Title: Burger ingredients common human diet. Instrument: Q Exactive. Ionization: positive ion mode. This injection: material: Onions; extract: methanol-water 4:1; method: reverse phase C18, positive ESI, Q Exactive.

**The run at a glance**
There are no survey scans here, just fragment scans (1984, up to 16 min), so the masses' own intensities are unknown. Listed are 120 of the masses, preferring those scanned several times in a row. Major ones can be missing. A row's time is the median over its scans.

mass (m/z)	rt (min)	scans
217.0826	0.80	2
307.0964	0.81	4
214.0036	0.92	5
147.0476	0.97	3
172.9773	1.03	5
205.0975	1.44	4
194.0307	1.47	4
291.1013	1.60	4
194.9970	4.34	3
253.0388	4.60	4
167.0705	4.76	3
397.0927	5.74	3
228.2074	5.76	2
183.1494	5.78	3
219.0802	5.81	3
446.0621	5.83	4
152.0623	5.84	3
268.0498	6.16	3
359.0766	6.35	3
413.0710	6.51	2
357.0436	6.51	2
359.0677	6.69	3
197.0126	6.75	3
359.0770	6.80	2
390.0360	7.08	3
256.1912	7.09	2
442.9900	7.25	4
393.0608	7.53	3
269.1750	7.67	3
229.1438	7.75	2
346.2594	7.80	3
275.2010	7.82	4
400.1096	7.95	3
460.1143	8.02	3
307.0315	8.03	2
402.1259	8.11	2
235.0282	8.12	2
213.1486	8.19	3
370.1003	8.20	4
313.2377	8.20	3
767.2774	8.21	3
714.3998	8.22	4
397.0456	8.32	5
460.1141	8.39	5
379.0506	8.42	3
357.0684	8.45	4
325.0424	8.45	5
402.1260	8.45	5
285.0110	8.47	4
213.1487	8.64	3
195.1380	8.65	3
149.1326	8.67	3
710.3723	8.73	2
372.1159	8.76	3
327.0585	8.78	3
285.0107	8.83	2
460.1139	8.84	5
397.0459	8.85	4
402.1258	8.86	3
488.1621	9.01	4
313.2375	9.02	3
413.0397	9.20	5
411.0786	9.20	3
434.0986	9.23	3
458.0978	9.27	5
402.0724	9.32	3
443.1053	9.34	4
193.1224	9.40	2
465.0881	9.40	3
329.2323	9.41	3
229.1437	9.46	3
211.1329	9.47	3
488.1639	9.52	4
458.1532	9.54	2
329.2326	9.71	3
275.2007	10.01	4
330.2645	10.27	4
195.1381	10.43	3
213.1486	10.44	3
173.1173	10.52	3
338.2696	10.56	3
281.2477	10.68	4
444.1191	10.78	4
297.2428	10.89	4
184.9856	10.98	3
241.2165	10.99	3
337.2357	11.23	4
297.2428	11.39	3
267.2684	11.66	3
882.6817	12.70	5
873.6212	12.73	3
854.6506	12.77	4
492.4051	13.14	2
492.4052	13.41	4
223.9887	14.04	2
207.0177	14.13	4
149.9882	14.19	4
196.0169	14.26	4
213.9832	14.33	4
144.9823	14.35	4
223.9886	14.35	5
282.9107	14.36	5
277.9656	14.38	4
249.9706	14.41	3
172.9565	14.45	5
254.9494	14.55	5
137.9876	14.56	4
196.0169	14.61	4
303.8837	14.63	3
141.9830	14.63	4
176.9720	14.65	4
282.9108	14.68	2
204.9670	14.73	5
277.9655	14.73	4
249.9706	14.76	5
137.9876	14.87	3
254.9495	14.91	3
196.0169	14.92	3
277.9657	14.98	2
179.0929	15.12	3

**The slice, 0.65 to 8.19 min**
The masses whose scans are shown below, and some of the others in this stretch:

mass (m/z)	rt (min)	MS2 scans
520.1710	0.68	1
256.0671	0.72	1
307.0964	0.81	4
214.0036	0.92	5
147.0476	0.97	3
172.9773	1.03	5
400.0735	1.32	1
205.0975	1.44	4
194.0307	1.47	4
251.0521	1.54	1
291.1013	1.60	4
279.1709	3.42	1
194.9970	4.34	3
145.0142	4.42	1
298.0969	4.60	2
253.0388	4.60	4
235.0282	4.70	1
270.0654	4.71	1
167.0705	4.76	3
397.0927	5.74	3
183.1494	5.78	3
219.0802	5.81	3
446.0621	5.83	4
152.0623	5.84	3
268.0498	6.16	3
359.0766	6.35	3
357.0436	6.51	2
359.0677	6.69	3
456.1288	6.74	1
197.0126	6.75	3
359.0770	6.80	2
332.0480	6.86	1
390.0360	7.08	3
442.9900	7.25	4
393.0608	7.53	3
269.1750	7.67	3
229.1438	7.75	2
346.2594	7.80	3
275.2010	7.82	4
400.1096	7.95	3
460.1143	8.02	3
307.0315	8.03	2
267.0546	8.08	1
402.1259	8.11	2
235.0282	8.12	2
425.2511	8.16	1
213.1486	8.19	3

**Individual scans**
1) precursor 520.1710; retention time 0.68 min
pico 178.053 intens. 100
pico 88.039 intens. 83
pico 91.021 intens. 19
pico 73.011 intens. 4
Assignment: By mass alone: 88.039 C3H6NO2+.

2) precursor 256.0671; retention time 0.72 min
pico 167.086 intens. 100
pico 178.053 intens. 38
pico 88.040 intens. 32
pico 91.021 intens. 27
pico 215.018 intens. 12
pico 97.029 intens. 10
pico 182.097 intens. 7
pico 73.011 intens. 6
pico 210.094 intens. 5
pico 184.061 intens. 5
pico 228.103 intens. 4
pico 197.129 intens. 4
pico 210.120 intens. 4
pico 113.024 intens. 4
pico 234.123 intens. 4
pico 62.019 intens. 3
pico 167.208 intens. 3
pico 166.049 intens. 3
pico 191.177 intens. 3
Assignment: By mass alone: 88.040 C3H6NO2+.

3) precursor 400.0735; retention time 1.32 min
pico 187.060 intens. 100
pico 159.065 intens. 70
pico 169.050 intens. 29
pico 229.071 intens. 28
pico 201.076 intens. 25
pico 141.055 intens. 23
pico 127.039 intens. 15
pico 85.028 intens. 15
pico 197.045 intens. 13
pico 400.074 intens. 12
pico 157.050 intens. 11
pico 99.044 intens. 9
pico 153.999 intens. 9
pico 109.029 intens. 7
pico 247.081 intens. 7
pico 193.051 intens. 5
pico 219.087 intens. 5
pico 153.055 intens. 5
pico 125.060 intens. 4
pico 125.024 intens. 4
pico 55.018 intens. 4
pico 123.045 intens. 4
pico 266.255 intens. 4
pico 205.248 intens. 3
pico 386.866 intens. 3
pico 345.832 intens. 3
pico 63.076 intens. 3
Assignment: Formula only (level 4): ion C13H22NO9S2+; adduct uncertain.
Fragment ions: 55.018 C3H3O+; 85.028 C4H5O2+; 99.044 C5H7O2+; 109.029 C6H5O2+; 123.045 C7H7O2+; 125.024 C6H5O3+; 125.060 C7H9O2+; 127.039 C6H7O3+; 141.055 C7H9O3+; 153.055 C8H9O3+; 157.050 C7H9O4+; 159.065 C7H11O4+; 169.050 C8H9O4+; 400.074 precursor

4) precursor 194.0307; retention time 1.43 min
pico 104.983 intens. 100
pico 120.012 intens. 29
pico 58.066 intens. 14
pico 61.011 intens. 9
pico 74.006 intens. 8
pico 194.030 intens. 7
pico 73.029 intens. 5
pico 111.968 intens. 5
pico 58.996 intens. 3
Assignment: C6H12NO2S2+; most likely C6H11NO2S2 as [M+H]+. No structure assigned. Class: Carboxylic acids and derivatives.
Candidates for C6H11NO2S2 [M+H]+, with the chance of each: 2-amino-3-[(1E)-prop-1-en-1-yldisulfanyl]propanoic acid, CC=CSSCC(N)C(=O)O: 0.20; CC1(C)NC(C(=O)O)CSS1 (in silico): 0.11; CC1CSSCC(C(=O)O)N1 (in silico): 0.03; something else: 0.66
Fragment ions: 58.066 C3H8N+ loss of C3H4O2S2; 61.011 C2H5S+ loss of C4H7NO2S; 73.029 C3H5O2+ loss of C3H7NS2; 74.006 C2H4NS+ loss of C4H8O2S; 104.983 C3H5S2+ loss of C3H7NO2; 120.012 C3H6NO2S+ loss of C3H6S; 194.030 precursor

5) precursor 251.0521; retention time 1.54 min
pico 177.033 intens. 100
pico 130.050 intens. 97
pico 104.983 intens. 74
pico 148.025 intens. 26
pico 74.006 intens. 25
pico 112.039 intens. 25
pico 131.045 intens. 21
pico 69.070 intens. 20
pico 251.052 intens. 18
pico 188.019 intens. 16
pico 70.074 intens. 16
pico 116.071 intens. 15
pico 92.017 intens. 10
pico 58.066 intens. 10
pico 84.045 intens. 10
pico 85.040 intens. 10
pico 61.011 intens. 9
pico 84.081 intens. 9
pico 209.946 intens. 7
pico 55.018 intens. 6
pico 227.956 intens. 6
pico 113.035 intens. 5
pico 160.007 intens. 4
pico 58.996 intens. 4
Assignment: C8H15N2O3S2+; most likely C8H14N2O3S2 as [M+H]+. No structure assigned.
Candidates for C8H14N2O3S2 [M+H]+, with the chance of each: C=CCSSCC(N)C(=O)NCC(=O)O (in silico): 0.22; something else: 0.78
Fragment ions: 55.018 C3H3O+ loss of C5H12N2O2S2; 58.066 C3H8N+ loss of C5H7NO3S2; 61.011 C2H5S+ loss of C6H10N2O3S; 69.070 C5H9+ loss of C3H6N2O3S2; 74.006 C2H4NS+ loss of C6H11NO3S; 84.045 C4H6NO+ loss of C4H9NO2S2; 84.081 C5H10N+ loss of C3H5NO3S2; 85.040 C3H5N2O+ loss of C5H10O2S2; 92.017 C2H6NOS+ loss of C6H9NO2S; 104.983 C3H5S2+ loss of C5H10N2O3; 112.039 C5H6NO2+ loss of C3H9NOS2; 113.035 C4H5N2O2+ loss of C4H10OS2; 116.071 C5H10NO2+ loss of C3H5NOS2; 130.050 C5H8NO3+ loss of C3H7NS2; 131.045 C4H7N2O3+ loss of C4H8S2; 148.025 C5H10NS2+ loss of C3H5NO3; 177.033 C5H9N2O3S+ loss of C3H6S; 188.019 C7H10NOS2+ loss of CH5NO2; 251.052 precursor

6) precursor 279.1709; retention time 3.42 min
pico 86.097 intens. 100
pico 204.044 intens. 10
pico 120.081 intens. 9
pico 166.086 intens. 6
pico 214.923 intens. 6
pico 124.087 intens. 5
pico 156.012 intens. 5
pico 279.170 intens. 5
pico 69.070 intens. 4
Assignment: C15H23N2O3+; most likely C15H22N2O3 as [M+H]+. No structure assigned. Class: Carboxylic acids and derivatives.
Candidates for C15H22N2O3 [M+H]+, with the chance of each: H-Ile-Phe, CCC(C)C(N)C(=O)NC(Cc1ccccc1)C(=O)O: 0.16; H-Leu-Phe-OH, CC(C)CC(N)C(=O)NC(Cc1ccccc1)C(=O)O: 0.12; something else: 0.72
Fragment ions: 69.070 C5H9+; 86.097 C5H12N+ loss of C10H11NO3; 120.081 C8H10N+ loss of C7H13NO3; 166.086 C9H12NO2+ loss of C6H11NO; 279.170 precursor

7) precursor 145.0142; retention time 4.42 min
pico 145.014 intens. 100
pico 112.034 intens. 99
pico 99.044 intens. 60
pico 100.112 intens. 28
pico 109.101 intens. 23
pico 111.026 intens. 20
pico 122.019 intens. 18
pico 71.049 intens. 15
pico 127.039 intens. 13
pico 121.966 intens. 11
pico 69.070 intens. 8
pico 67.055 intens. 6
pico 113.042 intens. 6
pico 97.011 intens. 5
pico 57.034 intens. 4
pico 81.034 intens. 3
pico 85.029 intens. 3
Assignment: Best ion formula, uncertain: C6H9S2+. This spectrum alone may not be enough to confirm it.

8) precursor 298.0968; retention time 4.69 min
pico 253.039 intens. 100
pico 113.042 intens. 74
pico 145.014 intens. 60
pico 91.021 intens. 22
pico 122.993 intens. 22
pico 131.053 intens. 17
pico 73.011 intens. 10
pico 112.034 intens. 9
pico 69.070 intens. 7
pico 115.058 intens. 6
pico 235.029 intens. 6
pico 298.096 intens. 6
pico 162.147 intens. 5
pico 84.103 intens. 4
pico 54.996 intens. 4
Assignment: Neutral losses: C2H7N to 253.039. By mass alone: 69.070 C5H9+.

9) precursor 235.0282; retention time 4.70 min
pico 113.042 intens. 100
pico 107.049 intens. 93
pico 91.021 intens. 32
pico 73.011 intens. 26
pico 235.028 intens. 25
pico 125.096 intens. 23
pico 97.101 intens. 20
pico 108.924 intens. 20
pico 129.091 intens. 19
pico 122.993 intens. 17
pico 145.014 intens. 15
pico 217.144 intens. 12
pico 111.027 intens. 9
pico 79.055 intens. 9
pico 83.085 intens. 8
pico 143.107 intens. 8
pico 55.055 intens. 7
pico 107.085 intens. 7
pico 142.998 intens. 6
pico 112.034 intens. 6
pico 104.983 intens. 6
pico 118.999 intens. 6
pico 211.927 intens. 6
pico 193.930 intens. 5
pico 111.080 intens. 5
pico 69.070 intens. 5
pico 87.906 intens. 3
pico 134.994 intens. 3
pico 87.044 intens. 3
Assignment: Best ion formula, uncertain: C9H15OS3+. This ion alone may not settle the call.
Fragment ions: 55.055 C4H7+ loss of C5H8OS3; 69.070 C5H9+ loss of C4H6OS3; 73.011 C3H5S+ loss of C6H10OS2; 79.055 C6H7+ loss of C3H8OS3; 83.085 C6H11+ loss of C3H4OS3; 91.021 C3H7OS+ loss of C6H8S2; 97.101 C7H13+ loss of C2H2OS3; 104.983 C3H5S2+ loss of C6H10OS; 107.049 C7H7O+; 107.085 C8H11+ loss of CH4OS3; 111.027 C6H7S+ loss of C3H8OS2; 111.080 C7H11O+ loss of C2H4S3; 113.042 C6H9S+ loss of C3H6OS2; 118.999 C4H7S2+ loss of C5H8OS; 122.993 C3H7OS2+ loss of C6H8S; 125.096 C8H13O+ loss of CH2S3; 142.998 C6H7S2+ loss of C3H8OS; 145.014 C6H9S2+ loss of C3H6OS; 235.028 precursor

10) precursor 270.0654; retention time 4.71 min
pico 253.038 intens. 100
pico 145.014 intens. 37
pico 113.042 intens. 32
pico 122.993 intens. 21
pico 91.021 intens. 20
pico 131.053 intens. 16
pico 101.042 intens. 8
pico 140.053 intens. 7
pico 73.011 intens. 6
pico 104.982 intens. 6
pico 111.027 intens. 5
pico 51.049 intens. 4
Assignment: Best ion formula, uncertain: C9H20NO2S3+.
Fragment ions: 73.011 C3H5S+ loss of C6H15NO2S2; 91.021 C3H7OS+ loss of C6H13NOS2; 101.042 C5H9S+ loss of C4H11NO2S2; 104.982 C3H5S2+ loss of C6H15NO2S; 111.027 C6H7S+; 113.042 C6H9S+; 122.993 C3H7OS2+ loss of C6H13NOS; 131.053 C6H11OS+ loss of C3H9NOS2; 140.053 C7H10NS+; 145.014 C6H9S2+; 253.038 C9H17O2S3+ loss of NH3

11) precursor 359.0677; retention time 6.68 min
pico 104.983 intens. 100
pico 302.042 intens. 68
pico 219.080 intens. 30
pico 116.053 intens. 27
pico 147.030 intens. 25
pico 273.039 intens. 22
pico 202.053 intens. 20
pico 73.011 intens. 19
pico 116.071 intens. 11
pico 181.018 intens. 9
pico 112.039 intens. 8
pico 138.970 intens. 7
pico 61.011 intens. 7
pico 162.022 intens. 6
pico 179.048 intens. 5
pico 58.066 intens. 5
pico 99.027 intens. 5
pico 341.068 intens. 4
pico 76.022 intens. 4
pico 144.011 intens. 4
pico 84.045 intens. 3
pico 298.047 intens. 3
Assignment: By mass alone: 116.071 C5H10NO2+, 112.039 C5H6NO2+, 58.066 C3H8N+.

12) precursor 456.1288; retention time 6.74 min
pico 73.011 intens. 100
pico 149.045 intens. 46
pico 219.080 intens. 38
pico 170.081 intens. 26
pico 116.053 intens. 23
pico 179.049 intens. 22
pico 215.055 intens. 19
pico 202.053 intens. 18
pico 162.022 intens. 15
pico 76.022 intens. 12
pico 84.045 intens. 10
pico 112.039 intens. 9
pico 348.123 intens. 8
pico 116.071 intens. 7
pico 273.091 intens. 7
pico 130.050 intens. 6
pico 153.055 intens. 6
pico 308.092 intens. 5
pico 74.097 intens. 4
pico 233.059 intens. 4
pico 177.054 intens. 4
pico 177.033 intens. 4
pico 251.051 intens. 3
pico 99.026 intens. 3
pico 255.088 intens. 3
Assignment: C16H30N3O6S3+; most likely C16H29N3O6S3 as [M+H]+. No structure assigned.
Candidates for C16H29N3O6S3 [M+H]+, with the chance of each: CCCSSC(CC)SCC(NC(=O)CCC(N)C(=O)O)C(=O)NCC(=O)O (in silico): 0.11; something else: 0.89
Fragment ions: 73.011 C3H5S+; 74.097 C4H12N+; 76.022 C2H6NS+; 84.045 C4H6NO+; 112.039 C5H6NO2+; 116.053 C5H10NS+; 116.071 C5H10NO2+; 130.050 C5H8NO3+; 153.055 C8H9O3+; 162.022 C5H8NO3S+; 170.081 C8H12NO3+; 202.053 C8H12NO3S+; 273.091 C11H17N2O4S+ loss of C5H13NO2S2

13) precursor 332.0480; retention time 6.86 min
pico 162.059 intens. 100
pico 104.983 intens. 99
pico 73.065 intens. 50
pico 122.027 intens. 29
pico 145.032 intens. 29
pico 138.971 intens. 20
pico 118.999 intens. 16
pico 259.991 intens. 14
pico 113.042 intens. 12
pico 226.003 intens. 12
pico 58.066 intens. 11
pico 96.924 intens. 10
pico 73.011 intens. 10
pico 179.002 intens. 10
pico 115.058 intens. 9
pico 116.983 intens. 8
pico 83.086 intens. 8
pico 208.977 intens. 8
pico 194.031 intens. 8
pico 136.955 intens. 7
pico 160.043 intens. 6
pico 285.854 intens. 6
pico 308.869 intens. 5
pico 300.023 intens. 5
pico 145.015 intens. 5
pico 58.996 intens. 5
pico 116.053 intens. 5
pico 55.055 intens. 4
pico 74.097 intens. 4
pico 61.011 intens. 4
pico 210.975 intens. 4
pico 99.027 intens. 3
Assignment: By mass alone: 83.086 C6H11+, 73.065 C4H9O+, 58.066 C3H8N+.

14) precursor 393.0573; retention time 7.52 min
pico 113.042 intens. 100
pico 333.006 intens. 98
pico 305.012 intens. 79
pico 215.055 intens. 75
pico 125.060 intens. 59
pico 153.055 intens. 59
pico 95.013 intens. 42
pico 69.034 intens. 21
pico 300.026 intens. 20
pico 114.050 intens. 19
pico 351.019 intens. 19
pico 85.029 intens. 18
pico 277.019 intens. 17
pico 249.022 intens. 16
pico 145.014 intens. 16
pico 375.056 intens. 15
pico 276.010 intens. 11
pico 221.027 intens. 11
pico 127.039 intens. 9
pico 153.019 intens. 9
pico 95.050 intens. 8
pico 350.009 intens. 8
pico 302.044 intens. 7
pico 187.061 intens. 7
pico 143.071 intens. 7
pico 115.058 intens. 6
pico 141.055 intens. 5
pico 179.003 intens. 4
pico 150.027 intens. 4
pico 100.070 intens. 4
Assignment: By mass alone: 153.055 C8H9O3+, 143.071 C7H11O3+, 141.055 C7H9O3+, 127.039 C6H7O3+, 125.060 C7H9O2+, 95.050 C6H7O+, 95.013 C5H3O2+, 85.029 C4H5O2+, 69.034 C4H5O+.

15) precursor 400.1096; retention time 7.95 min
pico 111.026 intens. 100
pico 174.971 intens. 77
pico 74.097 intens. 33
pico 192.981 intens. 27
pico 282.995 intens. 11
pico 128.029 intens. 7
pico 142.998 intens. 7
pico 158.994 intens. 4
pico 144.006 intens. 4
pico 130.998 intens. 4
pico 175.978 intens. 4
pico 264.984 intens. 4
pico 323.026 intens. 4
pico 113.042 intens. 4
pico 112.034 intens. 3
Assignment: By mass alone: 142.998 C5H3O5+, 74.097 C4H12N+.

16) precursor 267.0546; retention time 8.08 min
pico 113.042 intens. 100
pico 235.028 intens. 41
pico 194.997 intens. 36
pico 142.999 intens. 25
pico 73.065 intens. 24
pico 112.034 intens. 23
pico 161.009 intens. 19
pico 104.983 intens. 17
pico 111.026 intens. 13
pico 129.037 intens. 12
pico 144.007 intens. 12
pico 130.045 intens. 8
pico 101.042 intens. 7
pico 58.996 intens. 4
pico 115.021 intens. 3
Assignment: Neutral losses: CH4O to 235.028. Formula candidates: C10H11N4O3S+ 0.70. The first would be C10H10N4O3S as [M+H]+. Under C10H11N4O3S+: fragment formulas: 235.028 C9H7N4O2S+, 129.037 C6H9OS+, 113.042 C6H9S+, 111.026 C6H7S+.

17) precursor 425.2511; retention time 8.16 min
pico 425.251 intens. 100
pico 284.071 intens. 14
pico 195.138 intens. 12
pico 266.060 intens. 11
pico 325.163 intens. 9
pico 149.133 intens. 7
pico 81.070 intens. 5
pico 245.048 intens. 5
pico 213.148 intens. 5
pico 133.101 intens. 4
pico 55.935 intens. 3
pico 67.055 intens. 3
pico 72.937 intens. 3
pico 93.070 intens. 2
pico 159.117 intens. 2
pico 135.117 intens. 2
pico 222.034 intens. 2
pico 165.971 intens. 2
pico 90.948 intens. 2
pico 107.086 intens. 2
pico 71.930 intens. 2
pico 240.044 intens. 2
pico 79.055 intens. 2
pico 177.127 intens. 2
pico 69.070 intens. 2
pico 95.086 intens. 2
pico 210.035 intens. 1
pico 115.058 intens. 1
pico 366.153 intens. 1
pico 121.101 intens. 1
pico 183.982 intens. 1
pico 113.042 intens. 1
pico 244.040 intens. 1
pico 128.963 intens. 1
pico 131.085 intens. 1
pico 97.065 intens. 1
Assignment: By mass alone: 159.117 C12H15+, 149.133 C11H17+, 135.117 C10H15+, 133.101 C10H13+, 131.085 C10H11+, 121.101 C9H13+, 107.086 C8H11+, 97.065 C6H9O+, 95.086 C7H11+, 93.070 C7H9+, 81.070 C6H9+, 79.055 C6H7+, 69.070 C5H9+, 67.055 C5H7+.

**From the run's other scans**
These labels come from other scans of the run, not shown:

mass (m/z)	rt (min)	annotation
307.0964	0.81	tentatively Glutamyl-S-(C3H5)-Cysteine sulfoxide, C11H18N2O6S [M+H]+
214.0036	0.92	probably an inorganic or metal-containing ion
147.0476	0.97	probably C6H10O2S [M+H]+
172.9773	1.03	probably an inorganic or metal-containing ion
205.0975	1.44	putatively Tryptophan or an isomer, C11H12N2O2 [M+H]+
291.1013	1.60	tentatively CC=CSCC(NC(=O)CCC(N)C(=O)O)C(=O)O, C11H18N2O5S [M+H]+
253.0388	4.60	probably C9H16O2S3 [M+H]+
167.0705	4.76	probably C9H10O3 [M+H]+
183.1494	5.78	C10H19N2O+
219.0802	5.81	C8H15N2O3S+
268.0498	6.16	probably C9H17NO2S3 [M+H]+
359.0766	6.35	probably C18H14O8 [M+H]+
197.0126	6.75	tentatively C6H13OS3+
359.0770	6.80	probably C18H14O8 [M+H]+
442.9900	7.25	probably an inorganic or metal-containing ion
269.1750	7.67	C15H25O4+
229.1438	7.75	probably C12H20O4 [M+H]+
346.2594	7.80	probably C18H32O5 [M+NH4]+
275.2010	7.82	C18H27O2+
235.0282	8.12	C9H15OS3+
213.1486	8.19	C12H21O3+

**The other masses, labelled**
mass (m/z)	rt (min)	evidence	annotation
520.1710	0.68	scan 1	not assigned
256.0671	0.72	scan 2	not assigned
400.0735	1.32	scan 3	C13H22NO9S2+
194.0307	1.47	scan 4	probably C6H11NO2S2 [M+H]+
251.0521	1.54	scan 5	probably C8H14N2O3S2 [M+H]+
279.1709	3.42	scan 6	probably C15H22N2O3 [M+H]+
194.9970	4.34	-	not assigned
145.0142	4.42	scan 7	tentatively C6H9S2+
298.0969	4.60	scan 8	not assigned
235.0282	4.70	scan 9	tentatively C9H15OS3+
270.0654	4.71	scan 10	tentatively C9H20NO2S3+
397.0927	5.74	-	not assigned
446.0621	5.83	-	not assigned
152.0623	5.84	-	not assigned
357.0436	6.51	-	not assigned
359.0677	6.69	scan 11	not assigned
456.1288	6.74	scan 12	probably C16H29N3O6S3 [M+H]+
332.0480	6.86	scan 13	not assigned
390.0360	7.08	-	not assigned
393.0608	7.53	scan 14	not assigned
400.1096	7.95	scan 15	not assigned
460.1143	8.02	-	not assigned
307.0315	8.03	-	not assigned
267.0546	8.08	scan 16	not assigned
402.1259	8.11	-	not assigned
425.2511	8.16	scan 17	not assigned